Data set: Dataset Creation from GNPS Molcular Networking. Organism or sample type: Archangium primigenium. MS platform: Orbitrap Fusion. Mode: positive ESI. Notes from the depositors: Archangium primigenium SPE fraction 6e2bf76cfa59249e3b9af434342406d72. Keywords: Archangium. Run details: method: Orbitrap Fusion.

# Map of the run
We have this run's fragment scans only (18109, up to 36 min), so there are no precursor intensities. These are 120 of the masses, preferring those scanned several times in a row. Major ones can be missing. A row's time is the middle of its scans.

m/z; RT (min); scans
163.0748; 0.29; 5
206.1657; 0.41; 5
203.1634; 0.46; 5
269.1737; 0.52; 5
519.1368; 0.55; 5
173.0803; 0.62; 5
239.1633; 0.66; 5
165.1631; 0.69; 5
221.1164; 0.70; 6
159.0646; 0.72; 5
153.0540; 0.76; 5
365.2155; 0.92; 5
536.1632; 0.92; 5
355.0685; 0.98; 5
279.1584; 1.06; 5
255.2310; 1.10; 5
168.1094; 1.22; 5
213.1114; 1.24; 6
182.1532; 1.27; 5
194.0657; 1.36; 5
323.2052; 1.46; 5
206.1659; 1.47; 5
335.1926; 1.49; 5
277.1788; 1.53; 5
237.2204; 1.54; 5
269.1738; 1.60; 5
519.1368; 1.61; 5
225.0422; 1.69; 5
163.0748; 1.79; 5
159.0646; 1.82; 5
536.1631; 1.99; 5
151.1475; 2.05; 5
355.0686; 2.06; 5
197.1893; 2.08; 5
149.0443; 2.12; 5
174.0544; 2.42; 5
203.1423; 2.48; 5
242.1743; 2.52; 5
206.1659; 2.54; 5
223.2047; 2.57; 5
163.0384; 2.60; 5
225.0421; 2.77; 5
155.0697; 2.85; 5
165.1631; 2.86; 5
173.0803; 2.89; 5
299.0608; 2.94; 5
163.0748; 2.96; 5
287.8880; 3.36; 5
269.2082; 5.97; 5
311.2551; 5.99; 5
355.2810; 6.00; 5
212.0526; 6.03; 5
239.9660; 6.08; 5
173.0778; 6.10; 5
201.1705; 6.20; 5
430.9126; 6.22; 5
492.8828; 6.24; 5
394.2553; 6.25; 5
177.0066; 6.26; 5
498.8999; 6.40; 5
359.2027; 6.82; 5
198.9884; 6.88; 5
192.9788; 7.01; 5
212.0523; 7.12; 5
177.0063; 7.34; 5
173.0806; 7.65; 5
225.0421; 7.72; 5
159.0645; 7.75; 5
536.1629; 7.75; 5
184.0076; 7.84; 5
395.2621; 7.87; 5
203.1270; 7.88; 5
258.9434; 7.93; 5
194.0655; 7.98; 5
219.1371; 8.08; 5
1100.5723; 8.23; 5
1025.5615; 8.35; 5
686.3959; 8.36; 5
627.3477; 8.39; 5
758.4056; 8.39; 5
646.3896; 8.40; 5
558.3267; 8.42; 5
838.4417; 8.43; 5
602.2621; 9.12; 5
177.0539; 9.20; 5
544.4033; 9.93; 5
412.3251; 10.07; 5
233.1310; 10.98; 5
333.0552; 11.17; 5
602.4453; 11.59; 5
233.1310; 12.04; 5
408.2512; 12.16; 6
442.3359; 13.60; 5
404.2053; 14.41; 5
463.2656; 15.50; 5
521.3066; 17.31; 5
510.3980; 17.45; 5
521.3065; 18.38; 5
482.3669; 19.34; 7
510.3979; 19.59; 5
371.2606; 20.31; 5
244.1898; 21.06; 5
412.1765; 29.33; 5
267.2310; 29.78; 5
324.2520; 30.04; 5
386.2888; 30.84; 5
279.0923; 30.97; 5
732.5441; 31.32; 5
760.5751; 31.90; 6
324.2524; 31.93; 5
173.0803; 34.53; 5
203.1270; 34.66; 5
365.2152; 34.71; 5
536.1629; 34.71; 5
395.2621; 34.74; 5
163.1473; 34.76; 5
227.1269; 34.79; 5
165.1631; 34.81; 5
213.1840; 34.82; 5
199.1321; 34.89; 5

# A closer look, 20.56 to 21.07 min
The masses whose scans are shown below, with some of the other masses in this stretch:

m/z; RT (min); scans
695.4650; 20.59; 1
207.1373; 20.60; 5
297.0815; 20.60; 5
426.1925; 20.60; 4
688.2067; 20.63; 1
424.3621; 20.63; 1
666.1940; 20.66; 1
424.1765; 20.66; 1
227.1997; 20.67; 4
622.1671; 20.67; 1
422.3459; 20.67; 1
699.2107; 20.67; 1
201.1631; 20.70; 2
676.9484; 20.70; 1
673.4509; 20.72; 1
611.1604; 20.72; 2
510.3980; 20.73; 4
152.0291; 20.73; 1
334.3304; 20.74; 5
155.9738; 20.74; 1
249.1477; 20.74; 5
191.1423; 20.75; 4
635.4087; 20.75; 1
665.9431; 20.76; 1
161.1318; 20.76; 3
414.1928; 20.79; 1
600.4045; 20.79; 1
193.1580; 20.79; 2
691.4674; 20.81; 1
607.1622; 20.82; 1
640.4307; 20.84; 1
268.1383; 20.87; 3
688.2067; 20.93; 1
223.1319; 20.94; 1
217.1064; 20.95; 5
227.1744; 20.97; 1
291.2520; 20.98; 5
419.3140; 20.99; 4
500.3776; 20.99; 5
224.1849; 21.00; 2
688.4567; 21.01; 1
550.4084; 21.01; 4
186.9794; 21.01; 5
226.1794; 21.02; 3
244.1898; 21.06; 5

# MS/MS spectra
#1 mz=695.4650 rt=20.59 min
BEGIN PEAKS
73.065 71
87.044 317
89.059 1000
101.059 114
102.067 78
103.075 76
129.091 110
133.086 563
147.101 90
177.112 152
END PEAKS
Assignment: Small ions: 147.101 C7H15O3+, 129.091 C7H13O2+, 103.075 C5H11O2+, 101.059 C5H9O2+, 89.059 C4H9O2+, 87.044 C4H7O2+, 73.065 C4H9O+.

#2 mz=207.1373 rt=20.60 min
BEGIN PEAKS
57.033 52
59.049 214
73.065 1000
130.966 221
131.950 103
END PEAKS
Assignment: Ion formula probably C13H19O2+.
Assigned peaks:
  73.065 = C4H9O+
  59.049 = C3H7O+
  57.033 = C3H5O+

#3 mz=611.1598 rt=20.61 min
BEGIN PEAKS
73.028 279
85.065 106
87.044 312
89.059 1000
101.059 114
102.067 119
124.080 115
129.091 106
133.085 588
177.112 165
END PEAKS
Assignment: Small ions: 129.091 C7H13O2+, 101.059 C5H9O2+, 89.059 C4H9O2+, 87.044 C4H7O2+, 85.065 C5H9O+, 73.028 C3H5O2+. Candidate ion formulas, none certain: C27H31O16+, score 0.40.

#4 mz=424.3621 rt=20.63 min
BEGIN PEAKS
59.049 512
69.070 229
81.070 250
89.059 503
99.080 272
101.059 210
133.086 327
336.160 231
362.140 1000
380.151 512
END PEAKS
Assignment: Ion formula probably C22H50NO6+. This spectrum alone may not be enough to confirm it.
Assigned peaks:
  101.059 = C5H9O2+
  99.080 = C6H11O+
  81.070 = C6H9+
  69.070 = C5H9+
  59.049 = C3H7O+

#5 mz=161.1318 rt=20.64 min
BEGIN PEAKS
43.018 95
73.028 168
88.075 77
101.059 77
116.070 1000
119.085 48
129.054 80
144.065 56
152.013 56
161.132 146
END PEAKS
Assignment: The ion is C12H17+. Another ion of the same compound would help confirm this. Some main peaks are unassigned, so the spectrum may be mixed.

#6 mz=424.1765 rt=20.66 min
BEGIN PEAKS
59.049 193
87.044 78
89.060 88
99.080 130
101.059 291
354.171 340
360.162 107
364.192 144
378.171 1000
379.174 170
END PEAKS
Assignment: Ion C22H23FN5O3+, likely [M+H]+ of C22H22FN5O3; structure open.
Assigned peaks:
  378.171 = C21H21FN5O+
  360.162 = C21H19FN5+
  354.171 = C19H21FN5O+
  101.059 = C5H9O2+
  99.080 = C6H11O+
  87.044 = C4H7O2+
  59.049 = C3H7O+

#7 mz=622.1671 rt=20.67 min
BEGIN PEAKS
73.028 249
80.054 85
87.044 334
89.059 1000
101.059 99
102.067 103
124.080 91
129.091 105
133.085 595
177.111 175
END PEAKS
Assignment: Small ions: 129.091 C7H13O2+, 101.059 C5H9O2+, 89.059 C4H9O2+, 87.044 C4H7O2+, 73.028 C3H5O2+.

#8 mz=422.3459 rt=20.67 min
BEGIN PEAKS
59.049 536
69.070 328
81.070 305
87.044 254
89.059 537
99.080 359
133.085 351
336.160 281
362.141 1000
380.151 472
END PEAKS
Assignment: Small ions: 99.080 C6H11O+, 89.059 C4H9O2+, 87.044 C4H7O2+, 81.070 C6H9+, 69.070 C5H9+, 59.049 C3H7O+.

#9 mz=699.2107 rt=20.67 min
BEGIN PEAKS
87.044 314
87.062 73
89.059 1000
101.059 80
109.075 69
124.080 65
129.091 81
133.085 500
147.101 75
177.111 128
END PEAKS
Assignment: Candidate ion formulas, none certain: C31H39O18+, score 0.89. If right, neutral C31H38O18, [M+H]+. Under C31H39O18+: fragment formulas: 177.111 C8H17O4+, 147.101 C7H15O3+, 129.091 C7H13O2+, 101.059 C5H9O2+, 89.059 C4H9O2+, 87.044 C4H7O2+.

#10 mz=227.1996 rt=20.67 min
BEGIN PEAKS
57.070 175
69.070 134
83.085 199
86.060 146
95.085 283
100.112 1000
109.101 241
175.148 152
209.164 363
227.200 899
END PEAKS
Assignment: Ion C14H27O2+, likely [M+H]+ of C14H26O2; structure open.
Assigned peaks:
  227.200 = precursor
  175.148 = C13H19+
  109.101 = C8H13+
  95.085 = C7H11+
  83.085 = C6H11+
  69.070 = C5H9+
  57.070 = C4H9+

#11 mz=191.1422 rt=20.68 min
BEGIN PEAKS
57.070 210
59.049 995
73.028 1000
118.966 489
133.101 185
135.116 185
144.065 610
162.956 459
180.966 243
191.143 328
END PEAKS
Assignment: Ion formula probably C13H19O+. Some main peaks are unassigned, so the spectrum may be mixed.

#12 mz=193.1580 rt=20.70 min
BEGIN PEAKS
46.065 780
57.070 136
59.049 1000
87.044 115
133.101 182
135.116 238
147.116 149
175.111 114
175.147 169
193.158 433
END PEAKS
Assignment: The ion is C13H21O+.
Assigned peaks:
  193.158 = precursor
  175.147 = C13H19+
  147.116 = C11H15+
  135.116 = C10H15+
  59.049 = C3H7O+
  57.070 = C4H9+

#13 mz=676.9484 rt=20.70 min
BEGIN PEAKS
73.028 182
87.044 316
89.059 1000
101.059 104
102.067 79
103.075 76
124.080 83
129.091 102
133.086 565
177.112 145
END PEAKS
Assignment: Small ions: 129.091 C7H13O2+, 103.075 C5H11O2+, 101.059 C5H9O2+, 89.059 C4H9O2+, 87.044 C4H7O2+, 73.028 C3H5O2+.

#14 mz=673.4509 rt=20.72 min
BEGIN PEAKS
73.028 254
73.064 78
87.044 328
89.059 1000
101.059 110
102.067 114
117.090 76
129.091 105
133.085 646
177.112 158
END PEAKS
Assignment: Small ions: 129.091 C7H13O2+, 117.090 C6H13O2+, 101.059 C5H9O2+, 89.059 C4H9O2+, 87.044 C4H7O2+, 73.064 C4H9O+, 73.028 C3H5O2+. Candidate ion formulas, none certain: C36H65O11+, score 0.29.

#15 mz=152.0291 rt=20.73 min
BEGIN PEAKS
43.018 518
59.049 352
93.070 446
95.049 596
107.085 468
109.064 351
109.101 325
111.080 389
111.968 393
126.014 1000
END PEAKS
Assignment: Unassigned.

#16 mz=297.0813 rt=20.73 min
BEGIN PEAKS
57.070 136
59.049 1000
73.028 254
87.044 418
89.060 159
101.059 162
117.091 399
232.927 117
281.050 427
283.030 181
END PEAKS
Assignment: Small ions: 101.059 C5H9O2+, 89.060 C4H9O2+, 87.044 C4H7O2+, 73.028 C3H5O2+, 59.049 C3H7O+, 57.070 C4H9+.

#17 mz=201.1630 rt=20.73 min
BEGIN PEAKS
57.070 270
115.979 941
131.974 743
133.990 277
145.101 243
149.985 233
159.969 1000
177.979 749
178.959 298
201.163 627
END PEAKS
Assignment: Ion formula probably C15H21+. Some main peaks are unassigned, so the spectrum may be mixed.

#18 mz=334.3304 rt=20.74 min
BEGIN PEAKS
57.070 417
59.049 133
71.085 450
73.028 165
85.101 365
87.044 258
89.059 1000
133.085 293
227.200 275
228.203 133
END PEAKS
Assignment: Ion C19H44NO3+, likely [M+NH4]+ of C19H40O3; structure open.
Ranked candidates for C19H40O3 [M+NH4]+:
  2-(2-pentadecoxyethoxy)ethanol, CCCCCCCCCCCCCCCOCCOCCO, p=0.46
  other, p=0.54
Assigned peaks:
  87.044 = C4H7O2+
  85.101 = C6H13+
  73.028 = C3H5O2+
  71.085 = C5H11+
  59.049 = C3H7O+
  57.070 = C4H9+

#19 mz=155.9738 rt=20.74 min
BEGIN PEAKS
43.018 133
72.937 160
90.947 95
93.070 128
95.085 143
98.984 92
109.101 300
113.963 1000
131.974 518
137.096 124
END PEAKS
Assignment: Probably not a sample metabolite as such: iron adduct ion, FeC4H6NO2+.

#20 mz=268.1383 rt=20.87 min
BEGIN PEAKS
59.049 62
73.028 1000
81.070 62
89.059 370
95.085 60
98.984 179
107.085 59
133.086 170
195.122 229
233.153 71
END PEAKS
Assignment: Ion C10H22NO7+, likely [M+NH4]+ of C10H18O7; structure open.
Assigned peaks:
  195.122 = C8H19O5+
  107.085 = C8H11+
  95.085 = C7H11+
  89.059 = C4H9O2+
  81.070 = C6H9+
  73.028 = C3H5O2+
  59.049 = C3H7O+

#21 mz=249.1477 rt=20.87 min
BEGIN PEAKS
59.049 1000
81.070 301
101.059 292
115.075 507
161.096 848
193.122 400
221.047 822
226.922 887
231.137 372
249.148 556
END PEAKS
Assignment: Ion C15H21O3+, likely [M+H]+ of C15H20O3; structure open.
Assigned peaks:
  249.148 = precursor
  231.137 = C15H19O2+
  193.122 = C12H17O2+
  161.096 = C11H13O+
  115.075 = C6H11O2+
  101.059 = C5H9O2+
  81.070 = C6H9+
  59.049 = C3H7O+

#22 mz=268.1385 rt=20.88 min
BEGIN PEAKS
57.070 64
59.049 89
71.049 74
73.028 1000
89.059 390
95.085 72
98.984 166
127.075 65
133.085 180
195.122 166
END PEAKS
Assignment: Ion C10H22NO7+, likely [M+NH4]+ of C10H18O7; structure open.
Assigned peaks:
  195.122 = C8H19O5+
  127.075 = C7H11O2+
  95.085 = C7H11+
  89.059 = C4H9O2+
  73.028 = C3H5O2+
  71.049 = C4H7O+
  59.049 = C3H7O+
  57.070 = C4H9+

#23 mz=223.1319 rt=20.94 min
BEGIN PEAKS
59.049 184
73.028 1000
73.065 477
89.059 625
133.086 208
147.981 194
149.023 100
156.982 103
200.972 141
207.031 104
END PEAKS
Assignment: Ion C13H19O3+, likely [M+H]+ of C13H18O3; structure open.
Assigned peaks:
  73.065 = C4H9O+
  73.028 = C3H5O2+
  59.049 = C3H7O+

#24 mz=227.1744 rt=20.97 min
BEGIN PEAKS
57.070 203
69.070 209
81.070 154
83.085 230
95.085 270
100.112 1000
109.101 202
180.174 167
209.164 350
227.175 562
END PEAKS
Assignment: Ion formula probably C12H23N2O2+.
Assigned peaks:
  227.175 = precursor
  209.164 = C12H21N2O+
  109.101 = C8H13+
  100.112 = C6H14N+
  95.085 = C7H11+
  83.085 = C6H11+
  81.070 = C6H9+
  69.070 = C5H9+
  57.070 = C4H9+

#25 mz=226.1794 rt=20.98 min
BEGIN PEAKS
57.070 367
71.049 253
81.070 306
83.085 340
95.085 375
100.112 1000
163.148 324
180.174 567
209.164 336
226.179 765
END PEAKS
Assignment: The ion is C13H24NO2+.
Assigned peaks:
  226.179 = precursor
  180.174 = C12H22N+
  163.148 = C12H19+
  100.112 = C6H14N+
  95.085 = C7H11+
  83.085 = C6H11+
  81.070 = C6H9+
  71.049 = C4H7O+
  57.070 = C4H9+

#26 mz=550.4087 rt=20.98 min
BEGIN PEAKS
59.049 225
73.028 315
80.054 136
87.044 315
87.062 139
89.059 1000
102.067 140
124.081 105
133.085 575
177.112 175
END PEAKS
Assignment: Small ions: 89.059 C4H9O2+, 87.044 C4H7O2+, 73.028 C3H5O2+, 59.049 C3H7O+.

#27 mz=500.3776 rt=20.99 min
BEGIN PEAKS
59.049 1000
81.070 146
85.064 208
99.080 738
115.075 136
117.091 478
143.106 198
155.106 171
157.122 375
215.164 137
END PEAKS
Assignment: Tentatively PPG (8), CC(O)COC(C)COC(C)COC(C)COC(C)COC(C)COC(C)COC(C)CO or a related isomer (C24H50O9, [M+NH4]+). Class: Organooxygen compounds.
Assigned peaks:
  215.164 = C12H23O3+
  157.122 = C9H17O2+
  155.106 = C9H15O2+
  143.106 = C8H15O2+
  117.091 = C6H13O2+
  115.075 = C6H11O2+
  99.080 = C6H11O+
  85.064 = C5H9O+
  81.070 = C6H9+
  59.049 = C3H7O+

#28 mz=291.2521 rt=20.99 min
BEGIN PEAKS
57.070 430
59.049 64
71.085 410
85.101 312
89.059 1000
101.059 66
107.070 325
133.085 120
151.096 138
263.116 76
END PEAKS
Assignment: Tentatively 2-[2-(2-decoxyethoxy)ethoxy]ethanol, CCCCCCCCCCOCCOCCOCCO or a related isomer (C16H34O4, [M+H]+). Class: Organooxygen compounds.
Assigned peaks:
  151.096 = C6H15O4+
  107.070 = C4H11O3+
  101.059 = C5H9O2+
  85.101 = C6H13+
  71.085 = C5H11+
  59.049 = C3H7O+
  57.070 = C4H9+

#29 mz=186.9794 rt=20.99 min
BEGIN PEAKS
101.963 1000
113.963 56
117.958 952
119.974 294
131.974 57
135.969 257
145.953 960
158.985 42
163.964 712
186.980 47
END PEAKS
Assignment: Likely inorganic or metal-containing ion.

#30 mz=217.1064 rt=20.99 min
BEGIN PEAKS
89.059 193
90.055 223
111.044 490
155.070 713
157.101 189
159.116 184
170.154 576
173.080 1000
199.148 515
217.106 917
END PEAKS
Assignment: Tentatively Lactone G (AA-DEG), O=C1CCCCC(=O)OCCOCCO1 or a related isomer (C10H16O5, [M+H]+).
Ranked candidates for C10H16O5 [M+H]+:
  Lactone G (AA-DEG), O=C1CCCCC(=O)OCCOCCO1, p=0.25
  other, p=0.75
Assigned peaks:
  217.106 = precursor
  173.080 = C8H13O4+
  155.070 = C8H11O3+
  111.044 = C6H7O2+
  89.059 = C4H9O2+

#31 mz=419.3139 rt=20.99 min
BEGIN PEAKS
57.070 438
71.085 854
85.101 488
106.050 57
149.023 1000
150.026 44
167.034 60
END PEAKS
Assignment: Candidate ion formulas, none certain: C26H43O4+, score 0.81. Under C26H43O4+: peaks explained: 167.034 C8H7O4+, 149.023 C8H5O3+, 85.101 C6H13+, 71.085 C5H11+, 57.070 C4H9+.

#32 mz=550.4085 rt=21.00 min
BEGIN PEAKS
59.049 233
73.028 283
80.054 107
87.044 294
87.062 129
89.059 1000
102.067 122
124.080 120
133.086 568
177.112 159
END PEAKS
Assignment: Small ions: 89.059 C4H9O2+, 87.044 C4H7O2+, 73.028 C3H5O2+, 59.049 C3H7O+.

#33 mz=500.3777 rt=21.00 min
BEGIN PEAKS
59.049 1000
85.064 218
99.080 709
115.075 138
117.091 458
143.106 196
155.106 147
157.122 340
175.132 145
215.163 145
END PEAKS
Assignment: Tentatively PPG (8), CC(O)COC(C)COC(C)COC(C)COC(C)COC(C)COC(C)COC(C)CO or a related isomer (C24H50O9, [M+NH4]+). Class: Organooxygen compounds.
Assigned peaks:
  215.163 = C12H23O3+
  175.132 = C9H19O3+
  157.122 = C9H17O2+
  155.106 = C9H15O2+
  143.106 = C8H15O2+
  117.091 = C6H13O2+
  115.075 = C6H11O2+
  99.080 = C6H11O+
  85.064 = C5H9O+
  59.049 = C3H7O+

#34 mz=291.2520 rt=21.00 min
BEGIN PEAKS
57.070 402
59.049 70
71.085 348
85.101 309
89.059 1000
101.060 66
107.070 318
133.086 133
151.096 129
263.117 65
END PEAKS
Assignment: Tentatively 2-[2-(2-decoxyethoxy)ethoxy]ethanol, CCCCCCCCCCOCCOCCOCCO or a related isomer (C16H34O4, [M+H]+). Class: Organooxygen compounds.
Assigned peaks:
  151.096 = C6H15O4+
  107.070 = C4H11O3+
  101.060 = C5H9O2+
  85.101 = C6H13+
  71.085 = C5H11+
  59.049 = C3H7O+
  57.070 = C4H9+

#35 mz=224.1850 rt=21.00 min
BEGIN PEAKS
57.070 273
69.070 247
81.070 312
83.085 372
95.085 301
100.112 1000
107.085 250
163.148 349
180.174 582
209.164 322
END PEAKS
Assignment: Ion formula probably C10H26NO4+. Another ion of the same compound would help confirm this.
Assigned peaks:
  107.085 = C8H11+
  95.085 = C7H11+
  83.085 = C6H11+
  81.070 = C6H9+
  69.070 = C5H9+
  57.070 = C4H9+

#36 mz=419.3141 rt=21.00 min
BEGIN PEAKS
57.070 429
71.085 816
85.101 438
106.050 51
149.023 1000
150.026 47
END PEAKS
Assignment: Candidate ion formulas, none certain: C26H43O4+, score 0.86. Under C26H43O4+: assigned ions: 149.023 C8H5O3+, 85.101 C6H13+, 71.085 C5H11+, 57.070 C4H9+. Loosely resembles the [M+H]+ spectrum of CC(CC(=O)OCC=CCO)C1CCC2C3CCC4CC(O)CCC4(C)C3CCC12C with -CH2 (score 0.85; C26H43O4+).

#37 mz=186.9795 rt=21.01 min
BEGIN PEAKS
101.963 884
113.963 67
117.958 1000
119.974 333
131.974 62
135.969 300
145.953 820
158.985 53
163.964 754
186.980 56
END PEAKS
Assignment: Likely inorganic or metal-containing ion.

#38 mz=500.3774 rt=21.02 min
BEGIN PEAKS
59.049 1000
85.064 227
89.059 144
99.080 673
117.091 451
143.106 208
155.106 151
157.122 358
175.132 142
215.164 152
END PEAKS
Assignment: Tentatively PPG (8), CC(O)COC(C)COC(C)COC(C)COC(C)COC(C)COC(C)COC(C)CO or a related isomer (C24H50O9, [M+NH4]+).
Assigned peaks:
  215.164 = C12H23O3+
  175.132 = C9H19O3+
  157.122 = C9H17O2+
  155.106 = C9H15O2+
  143.106 = C8H15O2+
  117.091 = C6H13O2+
  99.080 = C6H11O+
  89.059 = C4H9O2+
  85.064 = C5H9O+
  59.049 = C3H7O+

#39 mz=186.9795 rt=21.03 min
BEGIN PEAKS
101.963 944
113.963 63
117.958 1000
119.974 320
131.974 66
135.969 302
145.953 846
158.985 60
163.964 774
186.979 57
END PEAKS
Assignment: Likely inorganic or metal-containing ion.

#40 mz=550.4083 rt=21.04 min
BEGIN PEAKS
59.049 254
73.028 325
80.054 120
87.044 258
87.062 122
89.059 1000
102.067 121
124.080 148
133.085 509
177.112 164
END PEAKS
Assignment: Small ions: 89.059 C4H9O2+, 87.044 C4H7O2+, 73.028 C3H5O2+, 59.049 C3H7O+.

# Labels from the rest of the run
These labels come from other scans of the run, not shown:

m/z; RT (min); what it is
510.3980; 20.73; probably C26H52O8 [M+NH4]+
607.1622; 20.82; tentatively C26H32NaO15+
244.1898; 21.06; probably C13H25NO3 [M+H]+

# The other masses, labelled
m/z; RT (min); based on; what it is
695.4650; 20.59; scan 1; unassigned
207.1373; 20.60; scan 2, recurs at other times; tentatively C13H19O2+ (perhaps background, or a peak's tail)
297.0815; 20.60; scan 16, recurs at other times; unassigned (perhaps background, or a peak's tail)
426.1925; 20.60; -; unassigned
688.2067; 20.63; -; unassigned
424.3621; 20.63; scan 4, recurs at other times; tentatively C22H50NO6+ (perhaps background, or a peak's tail)
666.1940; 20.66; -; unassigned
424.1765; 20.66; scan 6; probably C22H22FN5O3 [M+H]+
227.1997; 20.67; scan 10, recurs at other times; probably C14H26O2 [M+H]+ (perhaps background, or a peak's tail)
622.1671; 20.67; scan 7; unassigned
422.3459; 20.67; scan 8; unassigned
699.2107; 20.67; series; probably an ethoxylated polymer, in a series 44.026 Da apart in neutral mass
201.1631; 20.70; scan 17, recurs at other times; tentatively C15H21+ (the spectrum may be mixed) (perhaps background, or a peak's tail)
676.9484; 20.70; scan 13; unassigned
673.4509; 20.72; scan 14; unassigned
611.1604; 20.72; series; probably an ethoxylated polymer, in a series 44.026 Da apart in neutral mass
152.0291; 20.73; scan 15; unassigned
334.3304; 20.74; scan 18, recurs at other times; probably C19H40O3 [M+NH4]+ (perhaps background, or a peak's tail)
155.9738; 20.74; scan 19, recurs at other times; probably an iron adduct ion (perhaps background, or a peak's tail)
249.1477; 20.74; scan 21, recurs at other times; probably C15H20O3 [M+H]+ (perhaps background, or a peak's tail)
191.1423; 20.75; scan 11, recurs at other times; tentatively C13H19O+ (the spectrum may be mixed) (perhaps background, or a peak's tail)
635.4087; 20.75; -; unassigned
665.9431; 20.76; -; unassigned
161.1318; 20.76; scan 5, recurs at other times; probably C12H17+ (the spectrum may be mixed) (perhaps background, or a peak's tail)
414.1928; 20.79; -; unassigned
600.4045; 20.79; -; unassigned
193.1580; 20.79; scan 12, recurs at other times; C13H21O+ (perhaps background, or a peak's tail)
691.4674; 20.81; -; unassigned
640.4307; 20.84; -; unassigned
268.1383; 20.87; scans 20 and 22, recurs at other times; probably C10H18O7 [M+NH4]+ (perhaps background, or a peak's tail)
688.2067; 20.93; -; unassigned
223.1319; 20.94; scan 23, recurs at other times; probably C13H18O3 [M+H]+ (perhaps background, or a peak's tail)
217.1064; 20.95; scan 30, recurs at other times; tentatively Lactone G (AA-DEG) or an isomer, C10H16O5 [M+H]+, usually a lab contaminant (perhaps background, or a peak's tail)
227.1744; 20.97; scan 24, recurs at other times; tentatively C12H23N2O2+ (perhaps background, or a peak's tail)
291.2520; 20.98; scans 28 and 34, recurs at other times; tentatively 2-[2-(2-decoxyethoxy)ethoxy]ethanol or an isomer, C16H34O4 [M+H]+, usually a lab contaminant (perhaps background, or a peak's tail)
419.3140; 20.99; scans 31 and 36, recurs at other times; unassigned (perhaps background, or a peak's tail)
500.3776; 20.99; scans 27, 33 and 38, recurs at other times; tentatively PPG (8) or an isomer, C24H50O9 [M+NH4]+, usually a lab contaminant (perhaps background, or a peak's tail)
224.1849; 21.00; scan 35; tentatively C10H26NO4+
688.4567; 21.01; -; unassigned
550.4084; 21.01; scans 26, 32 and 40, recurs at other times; unassigned (perhaps background, or a peak's tail)
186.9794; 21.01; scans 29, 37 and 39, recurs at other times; probably an inorganic or metal-containing ion (perhaps background, or a peak's tail)
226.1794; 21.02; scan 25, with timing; probably [M+H-H2O]+ of the molecule that gives 244.1898 (C13H25NO3)

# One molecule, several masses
- At 21.06 min, 2 masses probably come from one molecule, C13H25NO3: 244.1898 [M+H]+ and 226.1794 [M+H-H2O]+.